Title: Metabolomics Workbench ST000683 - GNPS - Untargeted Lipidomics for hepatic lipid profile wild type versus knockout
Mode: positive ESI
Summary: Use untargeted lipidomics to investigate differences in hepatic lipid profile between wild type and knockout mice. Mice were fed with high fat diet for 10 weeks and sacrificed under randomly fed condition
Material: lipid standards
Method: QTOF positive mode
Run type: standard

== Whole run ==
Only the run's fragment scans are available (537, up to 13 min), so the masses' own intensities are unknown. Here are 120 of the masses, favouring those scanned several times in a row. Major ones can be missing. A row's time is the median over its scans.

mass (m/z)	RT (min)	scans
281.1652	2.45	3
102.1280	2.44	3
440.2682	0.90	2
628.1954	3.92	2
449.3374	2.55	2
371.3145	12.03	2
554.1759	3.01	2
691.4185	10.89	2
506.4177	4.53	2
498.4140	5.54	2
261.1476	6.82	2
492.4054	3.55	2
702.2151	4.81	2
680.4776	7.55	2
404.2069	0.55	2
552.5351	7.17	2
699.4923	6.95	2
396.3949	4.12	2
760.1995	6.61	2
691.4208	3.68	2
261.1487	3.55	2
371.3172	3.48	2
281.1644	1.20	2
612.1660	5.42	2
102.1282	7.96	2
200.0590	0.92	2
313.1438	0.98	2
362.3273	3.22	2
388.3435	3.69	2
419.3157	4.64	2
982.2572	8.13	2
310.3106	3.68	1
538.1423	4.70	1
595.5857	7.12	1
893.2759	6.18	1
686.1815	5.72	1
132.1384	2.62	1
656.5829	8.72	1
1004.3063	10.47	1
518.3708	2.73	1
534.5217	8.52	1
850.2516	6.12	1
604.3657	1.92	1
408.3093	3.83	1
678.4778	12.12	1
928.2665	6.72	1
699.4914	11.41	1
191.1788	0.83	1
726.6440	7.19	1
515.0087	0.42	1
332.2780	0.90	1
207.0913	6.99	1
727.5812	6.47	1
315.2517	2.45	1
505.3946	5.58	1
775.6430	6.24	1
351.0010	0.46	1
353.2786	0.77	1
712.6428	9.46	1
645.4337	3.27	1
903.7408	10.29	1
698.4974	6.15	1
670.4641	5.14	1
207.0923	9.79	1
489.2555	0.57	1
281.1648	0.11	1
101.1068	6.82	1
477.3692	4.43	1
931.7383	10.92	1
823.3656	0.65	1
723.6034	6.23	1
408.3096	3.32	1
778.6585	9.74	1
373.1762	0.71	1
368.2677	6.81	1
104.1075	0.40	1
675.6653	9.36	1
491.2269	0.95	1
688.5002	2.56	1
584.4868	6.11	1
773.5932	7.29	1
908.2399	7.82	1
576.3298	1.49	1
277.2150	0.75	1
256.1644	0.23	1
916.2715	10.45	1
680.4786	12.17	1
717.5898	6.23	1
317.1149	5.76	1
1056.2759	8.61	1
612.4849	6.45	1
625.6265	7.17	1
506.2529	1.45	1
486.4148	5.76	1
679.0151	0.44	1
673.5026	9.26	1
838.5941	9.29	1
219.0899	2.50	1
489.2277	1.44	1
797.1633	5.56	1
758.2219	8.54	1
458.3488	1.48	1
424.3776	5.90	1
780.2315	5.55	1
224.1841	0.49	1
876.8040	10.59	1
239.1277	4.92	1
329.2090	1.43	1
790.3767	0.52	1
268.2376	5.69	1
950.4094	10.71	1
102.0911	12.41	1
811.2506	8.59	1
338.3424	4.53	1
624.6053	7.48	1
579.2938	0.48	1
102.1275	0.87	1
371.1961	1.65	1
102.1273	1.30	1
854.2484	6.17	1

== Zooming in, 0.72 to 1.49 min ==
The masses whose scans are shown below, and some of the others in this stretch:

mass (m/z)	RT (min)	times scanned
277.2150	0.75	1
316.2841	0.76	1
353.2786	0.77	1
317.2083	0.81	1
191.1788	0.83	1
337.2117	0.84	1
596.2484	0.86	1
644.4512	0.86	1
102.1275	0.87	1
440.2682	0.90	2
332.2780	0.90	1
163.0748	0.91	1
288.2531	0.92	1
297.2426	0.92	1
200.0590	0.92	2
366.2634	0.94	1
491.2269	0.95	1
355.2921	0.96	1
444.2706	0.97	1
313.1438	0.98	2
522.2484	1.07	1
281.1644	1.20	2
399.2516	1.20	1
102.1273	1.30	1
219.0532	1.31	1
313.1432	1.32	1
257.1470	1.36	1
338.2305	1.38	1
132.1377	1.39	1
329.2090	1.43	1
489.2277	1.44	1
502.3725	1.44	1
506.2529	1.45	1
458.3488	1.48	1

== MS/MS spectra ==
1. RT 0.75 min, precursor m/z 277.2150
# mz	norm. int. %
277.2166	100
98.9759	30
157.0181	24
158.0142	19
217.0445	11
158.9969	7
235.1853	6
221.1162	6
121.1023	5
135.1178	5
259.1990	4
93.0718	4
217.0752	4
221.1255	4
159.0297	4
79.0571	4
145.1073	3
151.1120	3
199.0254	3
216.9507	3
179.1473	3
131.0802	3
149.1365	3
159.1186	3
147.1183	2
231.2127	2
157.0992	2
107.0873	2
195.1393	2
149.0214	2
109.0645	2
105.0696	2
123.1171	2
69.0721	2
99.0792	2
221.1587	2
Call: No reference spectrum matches. Formula: undetermined. Low-mass fragments fit 135.1178 C10H15+, 123.1171 C9H15+, 121.1023 C9H13+.

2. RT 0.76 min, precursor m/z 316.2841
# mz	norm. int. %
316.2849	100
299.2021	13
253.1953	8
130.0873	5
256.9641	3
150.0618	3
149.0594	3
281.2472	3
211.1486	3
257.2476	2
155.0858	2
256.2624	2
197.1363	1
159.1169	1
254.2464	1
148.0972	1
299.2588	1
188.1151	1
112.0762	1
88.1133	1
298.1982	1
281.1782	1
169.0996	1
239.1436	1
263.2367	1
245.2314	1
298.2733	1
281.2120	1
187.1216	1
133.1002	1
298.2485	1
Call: Best ion formula, uncertain: C18H38NO3+.

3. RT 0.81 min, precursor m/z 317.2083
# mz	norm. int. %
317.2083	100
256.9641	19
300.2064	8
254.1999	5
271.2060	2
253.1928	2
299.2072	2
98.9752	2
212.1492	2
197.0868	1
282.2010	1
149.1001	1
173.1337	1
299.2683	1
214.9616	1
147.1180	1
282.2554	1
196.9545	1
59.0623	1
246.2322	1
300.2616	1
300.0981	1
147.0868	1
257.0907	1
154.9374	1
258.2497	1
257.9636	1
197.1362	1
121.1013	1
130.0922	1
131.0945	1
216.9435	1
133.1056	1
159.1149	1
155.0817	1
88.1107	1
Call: Ion formula C18H30NaO3+; adduct and structure open. Another ion of the same compound would help confirm this.

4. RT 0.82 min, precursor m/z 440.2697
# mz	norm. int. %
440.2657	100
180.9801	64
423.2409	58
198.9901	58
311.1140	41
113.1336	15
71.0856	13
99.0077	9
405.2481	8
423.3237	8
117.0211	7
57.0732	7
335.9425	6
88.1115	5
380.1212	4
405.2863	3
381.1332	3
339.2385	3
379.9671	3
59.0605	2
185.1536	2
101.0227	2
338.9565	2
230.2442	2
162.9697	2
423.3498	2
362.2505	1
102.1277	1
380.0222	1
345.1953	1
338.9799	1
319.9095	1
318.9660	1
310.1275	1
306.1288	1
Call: [M+NH4]+ of C20H38O7S, probably Docusate, CCCCC(CC)COC(=O)CC(C(=O)OCC(CC)CCCC)S(=O)(=O)O. Likely class: Fatty Acyls.
Chance of each structure for C20H38O7S [M+NH4]+:
  Docusate, CCCCC(CC)COC(=O)CC(C(=O)OCC(CC)CCCC)S(=O)(=O)O 0.76
  1,4-dioctoxy-1,4-dioxobutane-2-sulfonic acid, CCCCCCCCOC(=O)CC(C(=O)OCCCCCCCC)S(=O)(=O)O 0.04
  none of these 0.20
Annotated peaks:
  440.2657 = C20H42NO7S+ precursor
  423.2409 = C20H39O7S+ (loss of NH3)
  339.2385 = C16H35O7+ (loss of C4H7NS)
  311.1140 = C12H23O7S+ (loss of C8H19N)
  198.9901 = C4H7O7S+
  180.9801 = C4H5O6S+
  113.1336 = C8H17+ (*CC(CC)CCCC)
  99.0077 = C4H3O3+
  71.0856 = C5H11+

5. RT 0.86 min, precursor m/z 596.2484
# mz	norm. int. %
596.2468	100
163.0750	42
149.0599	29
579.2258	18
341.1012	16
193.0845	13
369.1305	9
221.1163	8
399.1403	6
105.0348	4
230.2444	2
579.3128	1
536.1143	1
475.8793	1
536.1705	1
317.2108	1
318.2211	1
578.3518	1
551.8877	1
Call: Ion C32H38NO10+, likely [M+NH4]+ of C32H34O10; structure open.
Annotated peaks:
  596.2468 = C32H38NO10+ precursor
  579.2258 = C32H35O10+ (loss of NH3)
  399.1403 = C22H23O7+ (loss of C10H15NO3)
  369.1305 = C21H21O6+
  341.1012 = C19H17O6+
  221.1163 = C13H17O3+
  193.0845 = C11H13O3+
  163.0750 = C10H11O2+
  149.0599 = C9H9O2+
  105.0348 = C7H5O+

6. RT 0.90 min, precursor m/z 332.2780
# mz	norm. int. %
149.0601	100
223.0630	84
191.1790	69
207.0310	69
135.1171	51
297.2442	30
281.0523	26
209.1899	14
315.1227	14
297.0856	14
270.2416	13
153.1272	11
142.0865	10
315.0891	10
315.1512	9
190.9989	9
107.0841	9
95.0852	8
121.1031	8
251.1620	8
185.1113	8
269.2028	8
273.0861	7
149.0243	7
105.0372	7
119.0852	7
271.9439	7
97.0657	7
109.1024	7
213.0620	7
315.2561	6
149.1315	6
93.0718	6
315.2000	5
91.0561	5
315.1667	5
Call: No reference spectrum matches. Formula: undetermined. Low-mass fragments fit 109.1024 C8H13+, 97.0657 C6H9O+.

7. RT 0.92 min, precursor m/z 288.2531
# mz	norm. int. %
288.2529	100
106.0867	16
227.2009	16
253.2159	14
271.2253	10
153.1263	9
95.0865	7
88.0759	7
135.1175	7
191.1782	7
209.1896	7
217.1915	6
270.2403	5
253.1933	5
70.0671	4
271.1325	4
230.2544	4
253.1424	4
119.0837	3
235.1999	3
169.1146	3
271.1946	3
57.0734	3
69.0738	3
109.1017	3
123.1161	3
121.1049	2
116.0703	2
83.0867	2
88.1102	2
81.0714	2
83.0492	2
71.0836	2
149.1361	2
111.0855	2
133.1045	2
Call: [M+H]+ of C16H33NO3; a weak lead is Lauryl diethanolamide, CCCCCCCCCCCC(=O)N(CCO)CCO or something close to it.
Annotated peaks:
  288.2529 = C16H34NO3+ precursor
  271.2253 = C16H31O3+ (loss of NH3)
  270.2403 = C16H32NO2+ (loss of H2O)
  253.2159 = C16H29O2+ (loss of H2O + NH3)
  227.2009 = C14H27O2+ (loss of C2H7NO)
  209.1896 = C14H25O+
  191.1782 = C14H23+
  153.1263 = C10H17O+
  135.1175 = C10H15+
  123.1161 = C9H15+
  116.0703 = C5H10NO2+ (loss of C11H24O)
  109.1017 = C8H13+
  106.0867 = C4H12NO2+ (loss of C12H22O)
  95.0865 = C7H11+
  88.0759 = C4H10NO+
  83.0867 = C6H11+
  83.0492 = C5H7O+

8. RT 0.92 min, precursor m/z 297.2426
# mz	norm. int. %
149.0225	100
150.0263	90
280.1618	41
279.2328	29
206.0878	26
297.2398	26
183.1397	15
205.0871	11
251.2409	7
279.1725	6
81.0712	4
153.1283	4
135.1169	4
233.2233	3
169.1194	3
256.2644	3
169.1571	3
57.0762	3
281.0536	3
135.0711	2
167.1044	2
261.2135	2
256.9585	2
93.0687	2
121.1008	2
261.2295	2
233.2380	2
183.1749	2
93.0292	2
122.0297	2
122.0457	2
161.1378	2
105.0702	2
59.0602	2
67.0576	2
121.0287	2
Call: Best ion formula, uncertain: C18H33O3+. Another ion of the same compound would help confirm this.

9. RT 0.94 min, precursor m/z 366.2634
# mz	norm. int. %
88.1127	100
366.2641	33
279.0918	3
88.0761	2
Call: Best ion formula, uncertain: C21H36NO4+.
Annotated peaks:
  366.2641 = C21H36NO4+ precursor
  88.1127 = C5H14N+

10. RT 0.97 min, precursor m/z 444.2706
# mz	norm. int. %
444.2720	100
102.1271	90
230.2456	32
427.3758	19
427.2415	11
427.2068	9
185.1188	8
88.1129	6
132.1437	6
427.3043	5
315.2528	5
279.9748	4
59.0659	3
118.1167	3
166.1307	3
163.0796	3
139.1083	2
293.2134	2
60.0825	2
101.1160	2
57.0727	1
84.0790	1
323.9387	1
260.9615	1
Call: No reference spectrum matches. Formula candidates: C21H38N3O7+ 0.56. If C21H38N3O7+: fragments: 427.2415 C21H35N2O7+, 315.2528 C18H35O4+, 230.2456 C14H32NO+, 185.1188 C10H17O3+, 102.1271 C6H16N+, 88.1129 C5H14N+. Precursor loses NH3 to 427.2415.

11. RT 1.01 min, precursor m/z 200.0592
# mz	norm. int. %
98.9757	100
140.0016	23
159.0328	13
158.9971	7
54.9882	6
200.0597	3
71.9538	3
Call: Likely calcium adduct ion: CaC7H14NO3+.

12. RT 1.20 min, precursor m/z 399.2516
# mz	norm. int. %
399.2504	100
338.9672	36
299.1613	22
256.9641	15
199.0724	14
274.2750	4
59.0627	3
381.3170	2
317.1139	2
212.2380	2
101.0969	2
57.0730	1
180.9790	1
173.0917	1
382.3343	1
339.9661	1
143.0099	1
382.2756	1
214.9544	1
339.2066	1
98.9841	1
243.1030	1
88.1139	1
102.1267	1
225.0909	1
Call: Best ion formula, uncertain: C18H40O7P+.

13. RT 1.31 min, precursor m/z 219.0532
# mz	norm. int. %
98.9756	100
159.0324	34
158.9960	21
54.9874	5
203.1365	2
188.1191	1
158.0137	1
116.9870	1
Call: Likely metal adduct ion.

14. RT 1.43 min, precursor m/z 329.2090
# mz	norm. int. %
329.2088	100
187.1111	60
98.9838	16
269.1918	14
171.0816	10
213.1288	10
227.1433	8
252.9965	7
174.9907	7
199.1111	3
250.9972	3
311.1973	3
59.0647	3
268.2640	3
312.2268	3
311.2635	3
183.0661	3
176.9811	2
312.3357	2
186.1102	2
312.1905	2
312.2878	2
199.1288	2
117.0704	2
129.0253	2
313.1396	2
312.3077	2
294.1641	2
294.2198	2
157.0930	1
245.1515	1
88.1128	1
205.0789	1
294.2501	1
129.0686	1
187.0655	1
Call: Ion C21H29O3+, likely [M+H]+ of C21H28O3; structure open.
Chance of each structure for C21H28O3 [M+H]+:
  methyl 7-oxodehydroabietate, COC(=O)C1(C)CCCC2(C)c3ccc(C(C)C)cc3C(=O)CC12 0.46
  COC(=O)C1(C)CCCC2(C)c3cc(O)c(C(C)C)cc3C=CC12 0.11
  C=C(C)c1cc(O)cc2c1CCC1C(C)(C(=O)OC)CCCC21C 0.08
  none of these 0.35
Annotated peaks:
  329.2088 = C21H29O3+ precursor
  269.1918 = C19H25O+ (loss of C2H4O2)
  227.1433 = C16H19O+ (loss of C5H10O2)
  213.1288 = C15H17O+ (loss of C6H12O2)
  199.1111 = C14H15O+ (loss of C7H14O2)
  187.1111 = C13H15O+ (loss of C8H14O2)
  171.0816 = C12H11O+ (loss of C9H18O2)

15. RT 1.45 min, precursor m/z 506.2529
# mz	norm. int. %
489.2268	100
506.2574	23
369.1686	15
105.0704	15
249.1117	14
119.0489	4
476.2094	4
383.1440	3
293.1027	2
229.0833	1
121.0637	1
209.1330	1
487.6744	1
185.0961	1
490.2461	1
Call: Best ion formula, uncertain: C30H36NO6+.
Annotated peaks:
  506.2574 = C30H36NO6+ precursor
  489.2268 = C30H33O6+ (loss of NH3)
  369.1686 = C22H25O5+ (loss of C8H11NO)
  249.1117 = C14H17O4+
  105.0704 = C8H9+

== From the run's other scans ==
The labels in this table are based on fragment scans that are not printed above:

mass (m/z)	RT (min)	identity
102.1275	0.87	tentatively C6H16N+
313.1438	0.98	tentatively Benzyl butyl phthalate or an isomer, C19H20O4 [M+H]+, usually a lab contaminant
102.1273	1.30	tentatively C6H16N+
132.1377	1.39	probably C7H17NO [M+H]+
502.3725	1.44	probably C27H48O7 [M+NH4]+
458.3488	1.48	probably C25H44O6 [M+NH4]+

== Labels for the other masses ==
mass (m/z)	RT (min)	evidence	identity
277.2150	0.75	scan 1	not assigned
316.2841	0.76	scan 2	tentatively C18H38NO3+
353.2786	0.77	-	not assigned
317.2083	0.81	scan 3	probably C18H30NaO3+
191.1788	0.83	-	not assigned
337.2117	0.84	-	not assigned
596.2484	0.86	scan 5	probably C32H34O10 [M+NH4]+
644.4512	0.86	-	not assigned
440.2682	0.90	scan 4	likely Docusate, C20H38O7S [M+NH4]+, usually a lab contaminant
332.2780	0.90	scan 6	not assigned
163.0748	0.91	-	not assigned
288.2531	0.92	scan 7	tentatively Lauryl diethanolamide or an isomer, C16H33NO3 [M+H]+, usually a lab contaminant
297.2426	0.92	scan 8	tentatively C18H33O3+
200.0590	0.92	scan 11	probably a calcium adduct ion
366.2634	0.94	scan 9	tentatively C21H36NO4+
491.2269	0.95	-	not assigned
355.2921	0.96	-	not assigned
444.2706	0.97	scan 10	not assigned
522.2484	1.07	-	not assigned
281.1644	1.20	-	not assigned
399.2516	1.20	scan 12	tentatively C18H40O7P+
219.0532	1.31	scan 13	probably a metal adduct ion
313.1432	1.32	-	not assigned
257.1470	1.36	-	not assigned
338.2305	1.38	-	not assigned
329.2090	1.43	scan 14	probably C21H28O3 [M+H]+
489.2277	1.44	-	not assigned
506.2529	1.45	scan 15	tentatively C30H36NO6+